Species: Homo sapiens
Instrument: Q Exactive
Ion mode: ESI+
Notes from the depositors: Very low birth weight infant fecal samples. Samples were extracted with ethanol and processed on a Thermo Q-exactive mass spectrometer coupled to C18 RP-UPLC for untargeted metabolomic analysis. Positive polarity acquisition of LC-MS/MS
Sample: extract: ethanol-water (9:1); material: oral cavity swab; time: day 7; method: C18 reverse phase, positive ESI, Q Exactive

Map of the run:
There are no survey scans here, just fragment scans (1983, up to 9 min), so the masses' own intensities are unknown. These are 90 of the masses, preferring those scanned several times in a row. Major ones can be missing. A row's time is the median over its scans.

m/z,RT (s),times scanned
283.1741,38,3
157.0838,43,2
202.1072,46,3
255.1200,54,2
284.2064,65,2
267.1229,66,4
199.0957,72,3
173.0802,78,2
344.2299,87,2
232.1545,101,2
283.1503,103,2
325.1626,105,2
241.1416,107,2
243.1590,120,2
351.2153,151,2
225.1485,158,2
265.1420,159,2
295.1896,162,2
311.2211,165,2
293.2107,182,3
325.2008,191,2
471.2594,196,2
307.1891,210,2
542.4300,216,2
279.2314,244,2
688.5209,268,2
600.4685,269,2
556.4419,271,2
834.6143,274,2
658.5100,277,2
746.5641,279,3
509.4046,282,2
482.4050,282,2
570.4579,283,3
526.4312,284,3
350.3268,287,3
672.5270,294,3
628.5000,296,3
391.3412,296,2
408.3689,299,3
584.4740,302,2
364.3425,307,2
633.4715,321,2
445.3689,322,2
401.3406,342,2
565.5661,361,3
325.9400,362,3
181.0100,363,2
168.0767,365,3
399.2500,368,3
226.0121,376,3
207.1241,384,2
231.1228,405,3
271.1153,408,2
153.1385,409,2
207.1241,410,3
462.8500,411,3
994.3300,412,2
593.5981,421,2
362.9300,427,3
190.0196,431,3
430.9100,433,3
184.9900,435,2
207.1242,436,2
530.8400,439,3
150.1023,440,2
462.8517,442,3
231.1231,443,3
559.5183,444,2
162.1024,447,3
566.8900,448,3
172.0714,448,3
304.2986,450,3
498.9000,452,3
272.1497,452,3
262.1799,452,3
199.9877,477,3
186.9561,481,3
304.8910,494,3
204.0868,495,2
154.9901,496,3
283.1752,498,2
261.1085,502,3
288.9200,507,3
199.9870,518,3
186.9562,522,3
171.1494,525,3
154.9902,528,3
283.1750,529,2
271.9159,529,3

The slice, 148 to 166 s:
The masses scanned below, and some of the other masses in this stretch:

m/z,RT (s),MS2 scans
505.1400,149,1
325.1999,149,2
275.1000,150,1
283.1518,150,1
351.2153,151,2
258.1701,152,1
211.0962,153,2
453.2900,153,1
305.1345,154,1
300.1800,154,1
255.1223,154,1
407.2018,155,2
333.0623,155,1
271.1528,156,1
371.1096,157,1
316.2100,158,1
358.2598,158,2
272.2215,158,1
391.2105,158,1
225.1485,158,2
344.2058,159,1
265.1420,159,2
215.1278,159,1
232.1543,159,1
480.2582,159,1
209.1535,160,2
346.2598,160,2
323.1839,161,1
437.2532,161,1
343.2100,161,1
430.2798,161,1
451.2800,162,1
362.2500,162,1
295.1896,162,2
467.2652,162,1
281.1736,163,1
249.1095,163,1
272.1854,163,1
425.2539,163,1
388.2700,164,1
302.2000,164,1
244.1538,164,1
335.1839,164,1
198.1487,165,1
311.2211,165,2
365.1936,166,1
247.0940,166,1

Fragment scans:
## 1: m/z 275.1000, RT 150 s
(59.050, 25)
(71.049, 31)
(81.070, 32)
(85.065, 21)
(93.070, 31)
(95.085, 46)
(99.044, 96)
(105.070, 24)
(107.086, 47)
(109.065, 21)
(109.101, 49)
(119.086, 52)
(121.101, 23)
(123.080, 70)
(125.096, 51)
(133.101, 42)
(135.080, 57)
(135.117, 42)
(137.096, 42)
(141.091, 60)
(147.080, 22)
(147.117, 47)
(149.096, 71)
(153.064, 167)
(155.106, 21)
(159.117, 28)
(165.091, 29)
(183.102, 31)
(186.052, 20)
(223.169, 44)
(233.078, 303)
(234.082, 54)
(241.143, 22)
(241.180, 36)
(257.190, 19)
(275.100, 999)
By mass alone: 121.101 C9H13+, 119.086 C9H11+, 109.101 C8H13+, 107.086 C8H11+, 105.070 C8H9+, 95.085 C7H11+, 93.070 C7H9+, 81.070 C6H9+, 59.050 C3H7O+.

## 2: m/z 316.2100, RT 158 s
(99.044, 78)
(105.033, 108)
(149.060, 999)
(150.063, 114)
C16H30NO5+; most likely C16H26O5 as [M+NH4]+. No structure assigned. This scan alone may not settle the call. (p = 0.71).
Peak formulas, by exact mass:
99.044 C5H7O2+
105.033 C7H5O+
149.060 C9H9O2+

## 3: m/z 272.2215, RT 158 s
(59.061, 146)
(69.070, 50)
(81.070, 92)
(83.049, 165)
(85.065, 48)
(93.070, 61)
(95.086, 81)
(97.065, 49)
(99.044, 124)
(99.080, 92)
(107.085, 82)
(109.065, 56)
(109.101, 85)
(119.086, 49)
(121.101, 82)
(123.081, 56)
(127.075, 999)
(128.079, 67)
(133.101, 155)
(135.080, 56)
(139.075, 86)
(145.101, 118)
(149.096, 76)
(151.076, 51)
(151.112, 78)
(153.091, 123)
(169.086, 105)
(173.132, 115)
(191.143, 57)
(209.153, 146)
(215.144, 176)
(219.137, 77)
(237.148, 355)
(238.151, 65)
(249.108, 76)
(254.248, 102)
C15H30NO3+; most likely C15H26O3 as [M+NH4]+. No structure assigned. (p = 0.80).
Peak formulas, by exact mass:
69.070 C5H9+
81.070 C6H9+
83.049 C5H7O+
85.065 C5H9O+
93.070 C7H9+
95.086 C7H11+
97.065 C6H9O+
99.044 C5H7O2+
99.080 C6H11O+
107.085 C8H11+
109.065 C7H9O+
109.101 C8H13+
119.086 C9H11+
121.101 C9H13+
123.081 C8H11O+
127.075 C7H11O2+
133.101 C10H13+
135.080 C9H11O+
139.075 C8H11O2+
145.101 C11H13+
149.096 C10H13O+
173.132 C13H17+
191.143 C13H19O+
209.153 C13H21O2+

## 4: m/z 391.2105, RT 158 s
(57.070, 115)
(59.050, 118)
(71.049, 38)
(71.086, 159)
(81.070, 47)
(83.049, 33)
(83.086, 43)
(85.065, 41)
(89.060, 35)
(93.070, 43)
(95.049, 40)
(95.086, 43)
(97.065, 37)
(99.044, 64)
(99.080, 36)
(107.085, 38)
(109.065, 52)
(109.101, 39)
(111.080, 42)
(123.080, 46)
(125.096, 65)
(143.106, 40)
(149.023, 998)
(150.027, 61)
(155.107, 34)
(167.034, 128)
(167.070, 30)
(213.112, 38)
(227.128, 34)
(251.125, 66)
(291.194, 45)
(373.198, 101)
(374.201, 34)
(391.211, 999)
Best ion formula, uncertain: C20H32NaO6+. (p = 0.67).
Peak formulas, by exact mass:
57.070 C4H9+
59.050 C3H7O+
71.086 C5H11+
81.070 C6H9+
83.086 C6H11+
85.065 C5H9O+
93.070 C7H9+
95.086 C7H11+
99.044 C5H7O2+
109.065 C7H9O+
111.080 C7H11O+
123.080 C8H11O+
125.096 C8H13O+
149.023 C8H5O3+
167.034 C8H7O4+
251.125 C12H20NaO4+
373.198 C20H30NaO5+
391.211 C20H32NaO6+ precursor

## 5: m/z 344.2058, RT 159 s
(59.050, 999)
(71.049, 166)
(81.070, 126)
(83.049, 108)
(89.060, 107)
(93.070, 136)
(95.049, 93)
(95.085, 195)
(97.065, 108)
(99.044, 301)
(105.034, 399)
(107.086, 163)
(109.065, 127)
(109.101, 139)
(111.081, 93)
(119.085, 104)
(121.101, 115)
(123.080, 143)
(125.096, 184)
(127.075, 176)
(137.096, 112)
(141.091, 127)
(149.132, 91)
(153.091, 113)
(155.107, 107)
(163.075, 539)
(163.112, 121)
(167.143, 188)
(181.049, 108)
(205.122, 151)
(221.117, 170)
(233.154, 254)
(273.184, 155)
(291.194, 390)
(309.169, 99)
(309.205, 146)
C17H30NO6+; most likely C17H26O6 as [M+NH4]+. No structure assigned. This scan alone may not settle the call. (p = 0.83).
Peak formulas, by exact mass:
59.050 C3H7O+
71.049 C4H7O+
81.070 C6H9+
83.049 C5H7O+
89.060 C4H9O2+
93.070 C7H9+
95.049 C6H7O+
95.085 C7H11+
97.065 C6H9O+
99.044 C5H7O2+
105.034 C7H5O+
107.086 C8H11+
109.065 C7H9O+
109.101 C8H13+
111.081 C7H11O+
119.085 C9H11+
121.101 C9H13+
123.080 C8H11O+
125.096 C8H13O+
127.075 C7H11O2+
137.096 C9H13O+
141.091 C8H13O2+
149.132 C11H17+
153.091 C9H13O2+
155.107 C9H15O2+
163.075 C10H11O2+
163.112 C11H15O+
167.143 C11H19O+
181.049 C9H9O4+
233.154 C15H21O2+
309.169 C17H25O5+

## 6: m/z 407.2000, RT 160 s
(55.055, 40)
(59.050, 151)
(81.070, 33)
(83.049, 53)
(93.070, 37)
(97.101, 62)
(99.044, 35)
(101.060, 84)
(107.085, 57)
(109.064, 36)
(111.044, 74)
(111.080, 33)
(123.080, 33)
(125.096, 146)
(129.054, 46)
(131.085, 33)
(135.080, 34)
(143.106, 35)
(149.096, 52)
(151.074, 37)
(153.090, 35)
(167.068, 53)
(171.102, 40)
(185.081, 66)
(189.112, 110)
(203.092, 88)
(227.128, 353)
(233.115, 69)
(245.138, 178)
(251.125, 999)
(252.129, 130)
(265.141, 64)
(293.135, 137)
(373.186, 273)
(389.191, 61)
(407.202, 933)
By mass alone: 107.085 C8H11+, 97.101 C7H13+, 59.050 C3H7O+.

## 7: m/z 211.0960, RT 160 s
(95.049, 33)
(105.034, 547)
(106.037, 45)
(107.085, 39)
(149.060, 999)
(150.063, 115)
Tentatively 2-(2-Hydroxyethoxy)ethyl benzoate, O=C(OCCOCCO)c1ccccc1 or a related isomer (C11H14O4, [M+H]+). (p = 0.52). Class: Benzene and substituted derivatives.
Candidates for C11H14O4 [M+H]+, with the chance of each:
2-(2-Hydroxyethoxy)ethyl benzoate, O=C(OCCOCCO)c1ccccc1: 44%
not listed: 56%
Peak formulas, by exact mass:
105.034 C7H5O+
149.060 C9H9O2+

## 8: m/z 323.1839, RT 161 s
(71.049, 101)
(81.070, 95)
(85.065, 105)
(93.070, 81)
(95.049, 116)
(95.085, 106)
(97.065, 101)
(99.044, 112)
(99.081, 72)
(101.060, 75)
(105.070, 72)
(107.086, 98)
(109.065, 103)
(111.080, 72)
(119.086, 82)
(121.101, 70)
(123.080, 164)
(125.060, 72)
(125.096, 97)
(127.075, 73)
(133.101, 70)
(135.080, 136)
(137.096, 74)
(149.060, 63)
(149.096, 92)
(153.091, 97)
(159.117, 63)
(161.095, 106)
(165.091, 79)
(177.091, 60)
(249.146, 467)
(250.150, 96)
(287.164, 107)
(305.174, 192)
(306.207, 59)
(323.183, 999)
Composition C18H27O5+; not identified further. This scan alone may not settle the call. (p = 0.98).
Peak formulas, by exact mass:
71.049 C4H7O+
81.070 C6H9+
85.065 C5H9O+
93.070 C7H9+
95.049 C6H7O+
95.085 C7H11+
97.065 C6H9O+
99.044 C5H7O2+
99.081 C6H11O+
101.060 C5H9O2+
105.070 C8H9+
107.086 C8H11+
109.065 C7H9O+
111.080 C7H11O+
119.086 C9H11+
121.101 C9H13+
123.080 C8H11O+
125.060 C7H9O2+
125.096 C8H13O+
127.075 C7H11O2+
133.101 C10H13+
135.080 C9H11O+
137.096 C9H13O+
149.060 C9H9O2+
149.096 C10H13O+
153.091 C9H13O2+
159.117 C12H15+
161.095 C11H13O+
165.091 C10H13O2+
177.091 C11H13O2+
287.164 C18H23O3+
305.174 C18H25O4+
323.183 C18H27O5+ precursor

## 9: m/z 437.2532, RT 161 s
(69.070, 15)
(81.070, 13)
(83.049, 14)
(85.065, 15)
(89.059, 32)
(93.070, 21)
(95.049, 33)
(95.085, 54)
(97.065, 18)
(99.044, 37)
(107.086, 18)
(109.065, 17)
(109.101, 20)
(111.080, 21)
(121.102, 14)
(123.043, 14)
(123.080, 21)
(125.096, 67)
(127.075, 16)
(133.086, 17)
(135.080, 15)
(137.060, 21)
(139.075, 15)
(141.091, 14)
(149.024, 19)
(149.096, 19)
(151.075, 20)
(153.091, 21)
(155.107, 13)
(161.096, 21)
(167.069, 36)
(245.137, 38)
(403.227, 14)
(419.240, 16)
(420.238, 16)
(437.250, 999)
Candidate ion formulas, none certain: C24H37O7+ 0.86. The first would be C24H36O7 as [M+H]+. Assuming C24H37O7+: peaks explained: 245.137 C12H21O5+, 167.069 C9H11O3+, 161.096 C11H13O+, 155.107 C9H15O2+, 153.091 C9H13O2+, 151.075 C9H11O2+, 149.096 C10H13O+, 149.024 C8H5O3+, 141.091 C8H13O2+, 139.075 C8H11O2+, 137.060 C8H9O2+, 135.080 C9H11O+, 127.075 C7H11O2+, 125.096 C8H13O+, 123.080 C8H11O+, 121.102 C9H13+, 111.080 C7H11O+, 109.101 C8H13+, 109.065 C7H9O+, 107.086 C8H11+, 99.044 C5H7O2+, 97.065 C6H9O+, 95.085 C7H11+, 95.049 C6H7O+, 93.070 C7H9+, 85.065 C5H9O+, 83.049 C5H7O+, 81.070 C6H9+, 69.070 C5H9+.

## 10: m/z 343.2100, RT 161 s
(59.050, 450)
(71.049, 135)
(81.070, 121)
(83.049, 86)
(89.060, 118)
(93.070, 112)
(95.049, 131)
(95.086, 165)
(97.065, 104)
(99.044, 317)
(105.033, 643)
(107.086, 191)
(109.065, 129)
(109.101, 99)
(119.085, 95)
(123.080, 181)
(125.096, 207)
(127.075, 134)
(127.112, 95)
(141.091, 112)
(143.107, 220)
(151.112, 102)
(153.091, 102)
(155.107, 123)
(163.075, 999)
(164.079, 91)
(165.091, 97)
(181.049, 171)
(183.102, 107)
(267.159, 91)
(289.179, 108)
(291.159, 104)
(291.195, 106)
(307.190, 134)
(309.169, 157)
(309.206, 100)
Best ion formula, uncertain: C18H31O6+. (p = 0.78).
Peak formulas, by exact mass:
59.050 C3H7O+
71.049 C4H7O+
81.070 C6H9+
83.049 C5H7O+
89.060 C4H9O2+
93.070 C7H9+
95.049 C6H7O+
95.086 C7H11+
97.065 C6H9O+
99.044 C5H7O2+
105.033 C7H5O+
107.086 C8H11+
109.065 C7H9O+
109.101 C8H13+
119.085 C9H11+
123.080 C8H11O+
125.096 C8H13O+
127.075 C7H11O2+
127.112 C8H15O+
141.091 C8H13O2+
143.107 C8H15O2+
151.112 C10H15O+
153.091 C9H13O2+
155.107 C9H15O2+
163.075 C10H11O2+
165.091 C10H13O2+
181.049 C9H9O4+
183.102 C10H15O3+
267.159 C15H23O4+
289.179 C18H25O3+
291.159 C17H23O4+
307.190 C18H27O4+
309.169 C17H25O5+

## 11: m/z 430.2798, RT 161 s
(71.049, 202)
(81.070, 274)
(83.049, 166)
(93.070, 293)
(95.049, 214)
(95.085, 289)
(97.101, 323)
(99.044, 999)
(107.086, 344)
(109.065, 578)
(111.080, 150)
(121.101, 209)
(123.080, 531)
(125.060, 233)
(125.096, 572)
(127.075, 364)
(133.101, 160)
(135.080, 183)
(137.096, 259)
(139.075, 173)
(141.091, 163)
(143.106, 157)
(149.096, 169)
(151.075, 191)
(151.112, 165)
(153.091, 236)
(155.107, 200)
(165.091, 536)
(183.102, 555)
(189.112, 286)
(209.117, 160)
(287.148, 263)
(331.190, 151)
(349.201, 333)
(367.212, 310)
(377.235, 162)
C22H40NO7+; most likely C22H36O7 as [M+NH4]+. No structure assigned. (p = 0.89).
Peak formulas, by exact mass:
71.049 C4H7O+
81.070 C6H9+
83.049 C5H7O+
93.070 C7H9+
95.049 C6H7O+
95.085 C7H11+
97.101 C7H13+
99.044 C5H7O2+
107.086 C8H11+
109.065 C7H9O+
111.080 C7H11O+
121.101 C9H13+
123.080 C8H11O+
125.060 C7H9O2+
125.096 C8H13O+
127.075 C7H11O2+
133.101 C10H13+
135.080 C9H11O+
137.096 C9H13O+
139.075 C8H11O2+
141.091 C8H13O2+
143.106 C8H15O2+
149.096 C10H13O+
151.075 C9H11O2+
151.112 C10H15O+
153.091 C9H13O2+
155.107 C9H15O2+
165.091 C10H13O2+
183.102 C10H15O3+
189.112 C9H17O4+
209.117 C12H17O3+
287.148 C14H23O6+
331.190 C20H27O4+
349.201 C20H29O5+
367.212 C20H31O6+
377.235 C22H33O5+

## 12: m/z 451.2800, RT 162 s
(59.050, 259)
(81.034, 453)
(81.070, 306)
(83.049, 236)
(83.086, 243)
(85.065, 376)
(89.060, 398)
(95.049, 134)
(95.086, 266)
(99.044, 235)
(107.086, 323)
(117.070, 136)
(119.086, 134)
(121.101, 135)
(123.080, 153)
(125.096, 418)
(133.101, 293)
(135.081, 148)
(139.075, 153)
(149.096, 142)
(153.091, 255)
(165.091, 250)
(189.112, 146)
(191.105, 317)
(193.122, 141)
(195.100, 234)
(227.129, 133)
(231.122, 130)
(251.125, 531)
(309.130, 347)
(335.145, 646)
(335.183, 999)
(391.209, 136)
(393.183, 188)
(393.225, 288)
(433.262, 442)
By mass alone: 133.101 C10H13+, 121.101 C9H13+, 119.086 C9H11+, 117.070 C9H9+, 107.086 C8H11+, 95.086 C7H11+, 89.060 C4H9O2+, 83.086 C6H11+, 81.070 C6H9+, 59.050 C3H7O+. Often a marker: 89.060 (polyethylene glycol unit); isomers are possible.

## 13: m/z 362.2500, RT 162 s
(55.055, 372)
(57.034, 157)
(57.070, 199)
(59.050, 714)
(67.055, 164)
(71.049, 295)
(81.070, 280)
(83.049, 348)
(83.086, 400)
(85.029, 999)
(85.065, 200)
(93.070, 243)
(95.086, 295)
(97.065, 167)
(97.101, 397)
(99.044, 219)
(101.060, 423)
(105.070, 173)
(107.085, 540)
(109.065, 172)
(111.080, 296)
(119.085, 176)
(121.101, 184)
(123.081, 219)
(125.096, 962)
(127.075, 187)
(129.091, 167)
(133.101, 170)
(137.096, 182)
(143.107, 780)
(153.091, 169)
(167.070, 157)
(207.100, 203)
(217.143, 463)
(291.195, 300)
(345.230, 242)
By mass alone: 133.101 C10H13+, 121.101 C9H13+, 119.085 C9H11+, 107.085 C8H11+, 105.070 C8H9+, 97.101 C7H13+, 95.086 C7H11+, 93.070 C7H9+, 85.029 C4H5O2+, 83.086 C6H11+, 81.070 C6H9+, 67.055 C5H7+, 59.050 C3H7O+, 57.070 C4H9+, 57.034 C3H5O+, 55.055 C4H7+.

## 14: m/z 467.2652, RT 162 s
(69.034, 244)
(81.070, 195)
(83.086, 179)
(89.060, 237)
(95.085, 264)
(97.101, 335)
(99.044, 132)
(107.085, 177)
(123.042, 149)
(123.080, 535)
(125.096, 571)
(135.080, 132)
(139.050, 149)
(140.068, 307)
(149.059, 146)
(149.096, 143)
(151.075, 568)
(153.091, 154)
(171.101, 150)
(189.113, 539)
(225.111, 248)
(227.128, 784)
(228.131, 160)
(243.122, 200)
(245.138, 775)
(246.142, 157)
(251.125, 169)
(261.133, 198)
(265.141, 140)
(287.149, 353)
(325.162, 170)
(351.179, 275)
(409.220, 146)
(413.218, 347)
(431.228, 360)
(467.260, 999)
Candidate ion formulas, none certain: C25H39O8+ 0.41. By mass alone: 107.085 C8H11+, 97.101 C7H13+, 95.085 C7H11+, 89.060 C4H9O2+, 83.086 C6H11+, 81.070 C6H9+, 69.034 C4H5O+. Often a marker: 89.060 (polyethylene glycol unit); isomers are possible.

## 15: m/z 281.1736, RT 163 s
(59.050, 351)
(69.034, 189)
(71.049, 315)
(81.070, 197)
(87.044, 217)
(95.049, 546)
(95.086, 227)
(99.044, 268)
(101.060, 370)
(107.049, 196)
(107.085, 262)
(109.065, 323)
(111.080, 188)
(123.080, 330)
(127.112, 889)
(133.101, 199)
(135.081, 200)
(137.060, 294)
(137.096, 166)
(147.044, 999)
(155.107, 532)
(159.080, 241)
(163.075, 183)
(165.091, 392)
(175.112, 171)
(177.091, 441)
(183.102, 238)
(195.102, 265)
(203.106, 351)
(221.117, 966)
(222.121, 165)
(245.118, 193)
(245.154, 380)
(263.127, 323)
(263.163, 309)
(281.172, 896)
Candidate ion formulas, none certain: C16H25O4+ 0.87. The first would be C16H24O4 as [M+H]+. Assuming C16H25O4+: assigned ions: 263.163 C16H23O3+, 245.154 C16H21O2+, 221.117 C13H17O3+, 203.106 C13H15O2+, 195.102 C11H15O3+, 183.102 C10H15O3+, 177.091 C11H13O2+, 175.112 C12H15O+, 165.091 C10H13O2+, 163.075 C10H11O2+, 155.107 C9H15O2+, 147.044 C9H7O2+, 137.096 C9H13O+, 137.060 C8H9O2+, 135.081 C9H11O+, 133.101 C10H13+, 127.112 C8H15O+, 123.080 C8H11O+, 111.080 C7H11O+, 109.065 C7H9O+, 107.085 C8H11+, 107.049 C7H7O+, 101.060 C5H9O2+, 99.044 C5H7O2+, 95.086 C7H11+, 95.049 C6H7O+, 87.044 C4H7O2+, 81.070 C6H9+, 71.049 C4H7O+, 69.034 C4H5O+, 59.050 C3H7O+. Losses from the precursor: H2O to 263.163, 2 H2O to 245.154.

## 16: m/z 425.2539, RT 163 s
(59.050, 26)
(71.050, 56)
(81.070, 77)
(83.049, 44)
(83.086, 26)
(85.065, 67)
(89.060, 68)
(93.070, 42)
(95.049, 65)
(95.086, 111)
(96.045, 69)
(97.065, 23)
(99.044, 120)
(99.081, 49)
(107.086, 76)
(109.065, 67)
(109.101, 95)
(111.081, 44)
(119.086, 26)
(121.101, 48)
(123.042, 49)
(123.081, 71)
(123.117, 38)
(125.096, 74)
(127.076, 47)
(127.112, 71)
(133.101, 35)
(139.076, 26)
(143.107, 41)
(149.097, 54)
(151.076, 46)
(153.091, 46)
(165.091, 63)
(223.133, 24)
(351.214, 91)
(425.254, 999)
Candidate ion formulas, none certain: C24H33N4O3+ 0.12. By mass alone: 149.097 C10H13O+, 133.101 C10H13+, 127.112 C8H15O+, 127.076 C7H11O2+, 125.096 C8H13O+, 123.117 C9H15+, 123.081 C8H11O+, 121.101 C9H13+, 119.086 C9H11+, 111.081 C7H11O+, 109.101 C8H13+, 109.065 C7H9O+, 107.086 C8H11+, 99.081 C6H11O+, 97.065 C6H9O+, 95.086 C7H11+, 95.049 C6H7O+, 93.070 C7H9+, 89.060 C4H9O2+, 85.065 C5H9O+, 83.086 C6H11+, 81.070 C6H9+, 71.050 C4H7O+, 59.050 C3H7O+. Often a marker: 89.060 (polyethylene glycol unit); isomers are possible.

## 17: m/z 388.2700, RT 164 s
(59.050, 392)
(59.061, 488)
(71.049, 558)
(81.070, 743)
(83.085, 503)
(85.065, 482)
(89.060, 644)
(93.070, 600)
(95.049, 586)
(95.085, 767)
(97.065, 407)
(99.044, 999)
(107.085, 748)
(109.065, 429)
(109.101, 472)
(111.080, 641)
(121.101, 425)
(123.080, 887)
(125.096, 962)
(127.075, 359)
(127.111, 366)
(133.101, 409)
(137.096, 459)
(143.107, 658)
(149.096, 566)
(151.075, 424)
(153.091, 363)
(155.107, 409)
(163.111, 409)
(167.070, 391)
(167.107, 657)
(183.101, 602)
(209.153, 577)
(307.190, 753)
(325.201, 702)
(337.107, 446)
Best ion formula, uncertain: C20H38NO6+. Another ion of the same compound would help confirm this. (p = 0.85).
Peak formulas, by exact mass:
59.050 C3H7O+
71.049 C4H7O+
81.070 C6H9+
83.085 C6H11+
85.065 C5H9O+
89.060 C4H9O2+
93.070 C7H9+
95.049 C6H7O+
95.085 C7H11+
97.065 C6H9O+
99.044 C5H7O2+
107.085 C8H11+
109.065 C7H9O+
109.101 C8H13+
111.080 C7H11O+
121.101 C9H13+
123.080 C8H11O+
125.096 C8H13O+
127.075 C7H11O2+
127.111 C8H15O+
133.101 C10H13+
137.096 C9H13O+
143.107 C8H15O2+
149.096 C10H13O+
151.075 C9H11O2+
153.091 C9H13O2+
155.107 C9H15O2+
163.111 C11H15O+
167.070 C9H11O3+
167.107 C10H15O2+
183.101 C10H15O3+
209.153 C13H21O2+
307.190 C18H27O4+
325.201 C18H29O5+

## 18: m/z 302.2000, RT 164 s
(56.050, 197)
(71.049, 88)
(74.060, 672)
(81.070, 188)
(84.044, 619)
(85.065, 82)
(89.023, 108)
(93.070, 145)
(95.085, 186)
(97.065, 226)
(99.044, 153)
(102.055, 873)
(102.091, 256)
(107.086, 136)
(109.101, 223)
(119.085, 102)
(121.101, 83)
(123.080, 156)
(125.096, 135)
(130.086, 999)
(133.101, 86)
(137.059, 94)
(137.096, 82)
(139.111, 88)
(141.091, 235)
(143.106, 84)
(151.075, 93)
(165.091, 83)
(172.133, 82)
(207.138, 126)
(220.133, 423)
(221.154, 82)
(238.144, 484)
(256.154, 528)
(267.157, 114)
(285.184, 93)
By mass alone: 121.101 C9H13+, 109.101 C8H13+, 107.086 C8H11+, 102.055 C4H8NO2+, 95.085 C7H11+, 93.070 C7H9+, 89.023 C3H5O3+, 84.044 C4H6NO+, 81.070 C6H9+, 74.060 C3H8NO+, 56.050 C3H6N+. Often a marker: 84.044 (glutamate or glutamine fragment); isomers are possible.

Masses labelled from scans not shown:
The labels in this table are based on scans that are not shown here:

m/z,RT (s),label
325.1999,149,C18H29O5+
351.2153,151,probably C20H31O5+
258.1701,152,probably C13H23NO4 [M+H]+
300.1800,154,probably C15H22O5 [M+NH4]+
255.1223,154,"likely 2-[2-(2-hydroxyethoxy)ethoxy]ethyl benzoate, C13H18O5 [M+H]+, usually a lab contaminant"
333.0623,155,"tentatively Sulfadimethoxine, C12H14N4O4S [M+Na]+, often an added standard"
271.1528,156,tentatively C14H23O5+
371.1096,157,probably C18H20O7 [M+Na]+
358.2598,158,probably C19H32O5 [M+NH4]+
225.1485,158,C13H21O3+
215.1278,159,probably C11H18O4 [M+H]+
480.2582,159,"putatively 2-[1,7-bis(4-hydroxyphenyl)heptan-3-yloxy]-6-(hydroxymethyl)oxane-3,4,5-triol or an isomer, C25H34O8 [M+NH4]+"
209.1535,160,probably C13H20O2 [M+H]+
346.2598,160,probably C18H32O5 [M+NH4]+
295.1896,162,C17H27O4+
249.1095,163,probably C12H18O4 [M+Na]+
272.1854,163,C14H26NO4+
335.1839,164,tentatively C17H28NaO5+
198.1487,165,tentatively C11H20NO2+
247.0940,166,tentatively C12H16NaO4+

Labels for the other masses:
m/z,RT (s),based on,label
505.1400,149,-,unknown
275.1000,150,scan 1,unknown
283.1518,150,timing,probably [M+H]+ of the molecule that gives 300.1800 (C15H22O5)
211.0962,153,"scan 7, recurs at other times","tentatively 2-(2-Hydroxyethoxy)ethyl benzoate or an isomer, C11H14O4 [M+H]+, usually a lab contaminant (perhaps background, or a peak's tail)"
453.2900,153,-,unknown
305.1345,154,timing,probably [M+Na]+ of the molecule that gives 300.1800 (C15H22O5)
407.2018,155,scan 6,unknown
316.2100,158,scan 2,probably C16H26O5 [M+NH4]+
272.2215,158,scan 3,probably C15H26O3 [M+NH4]+
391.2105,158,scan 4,tentatively C20H32NaO6+
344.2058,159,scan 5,probably C17H26O6 [M+NH4]+
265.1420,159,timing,probably [M+H-H2O]+ of the molecule that gives 300.1800 (C15H22O5)
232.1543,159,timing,probably [M+NH4]+ of the molecule that gives 215.1278 (C11H18O4)
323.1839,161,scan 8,probably C18H27O5+
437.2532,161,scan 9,unknown
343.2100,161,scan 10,tentatively C18H31O6+
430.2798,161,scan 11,probably C22H36O7 [M+NH4]+
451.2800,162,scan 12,unknown
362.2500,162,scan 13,unknown
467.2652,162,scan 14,unknown
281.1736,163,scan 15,unknown
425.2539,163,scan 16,unknown
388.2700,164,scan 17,tentatively C20H38NO6+
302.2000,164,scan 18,unknown
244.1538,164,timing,probably [M+NH4]+ of the molecule that gives 249.1095 (C12H18O4)
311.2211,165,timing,probably [M+H-H2O]+ of the molecule that gives 346.2598 (C18H32O5)
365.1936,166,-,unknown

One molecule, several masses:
- At 154 s, 4 masses probably come from one molecule, C15H22O5: 300.1800 [M+NH4]+, 283.1518 [M+H]+, 305.1345 [M+Na]+ and 265.1420 [M+H-H2O]+.
- At 159 s, 2 masses probably come from one molecule, C11H18O4: 215.1278 [M+H]+ and 232.1543 [M+NH4]+.
- At 160 s, 2 masses probably come from one molecule, C18H32O5: 346.2598 [M+NH4]+ and 311.2211 [M+H-H2O]+.
- At 163 s, 2 masses probably come from one molecule, C12H18O4: 249.1095 [M+Na]+ and 244.1538 [M+NH4]+.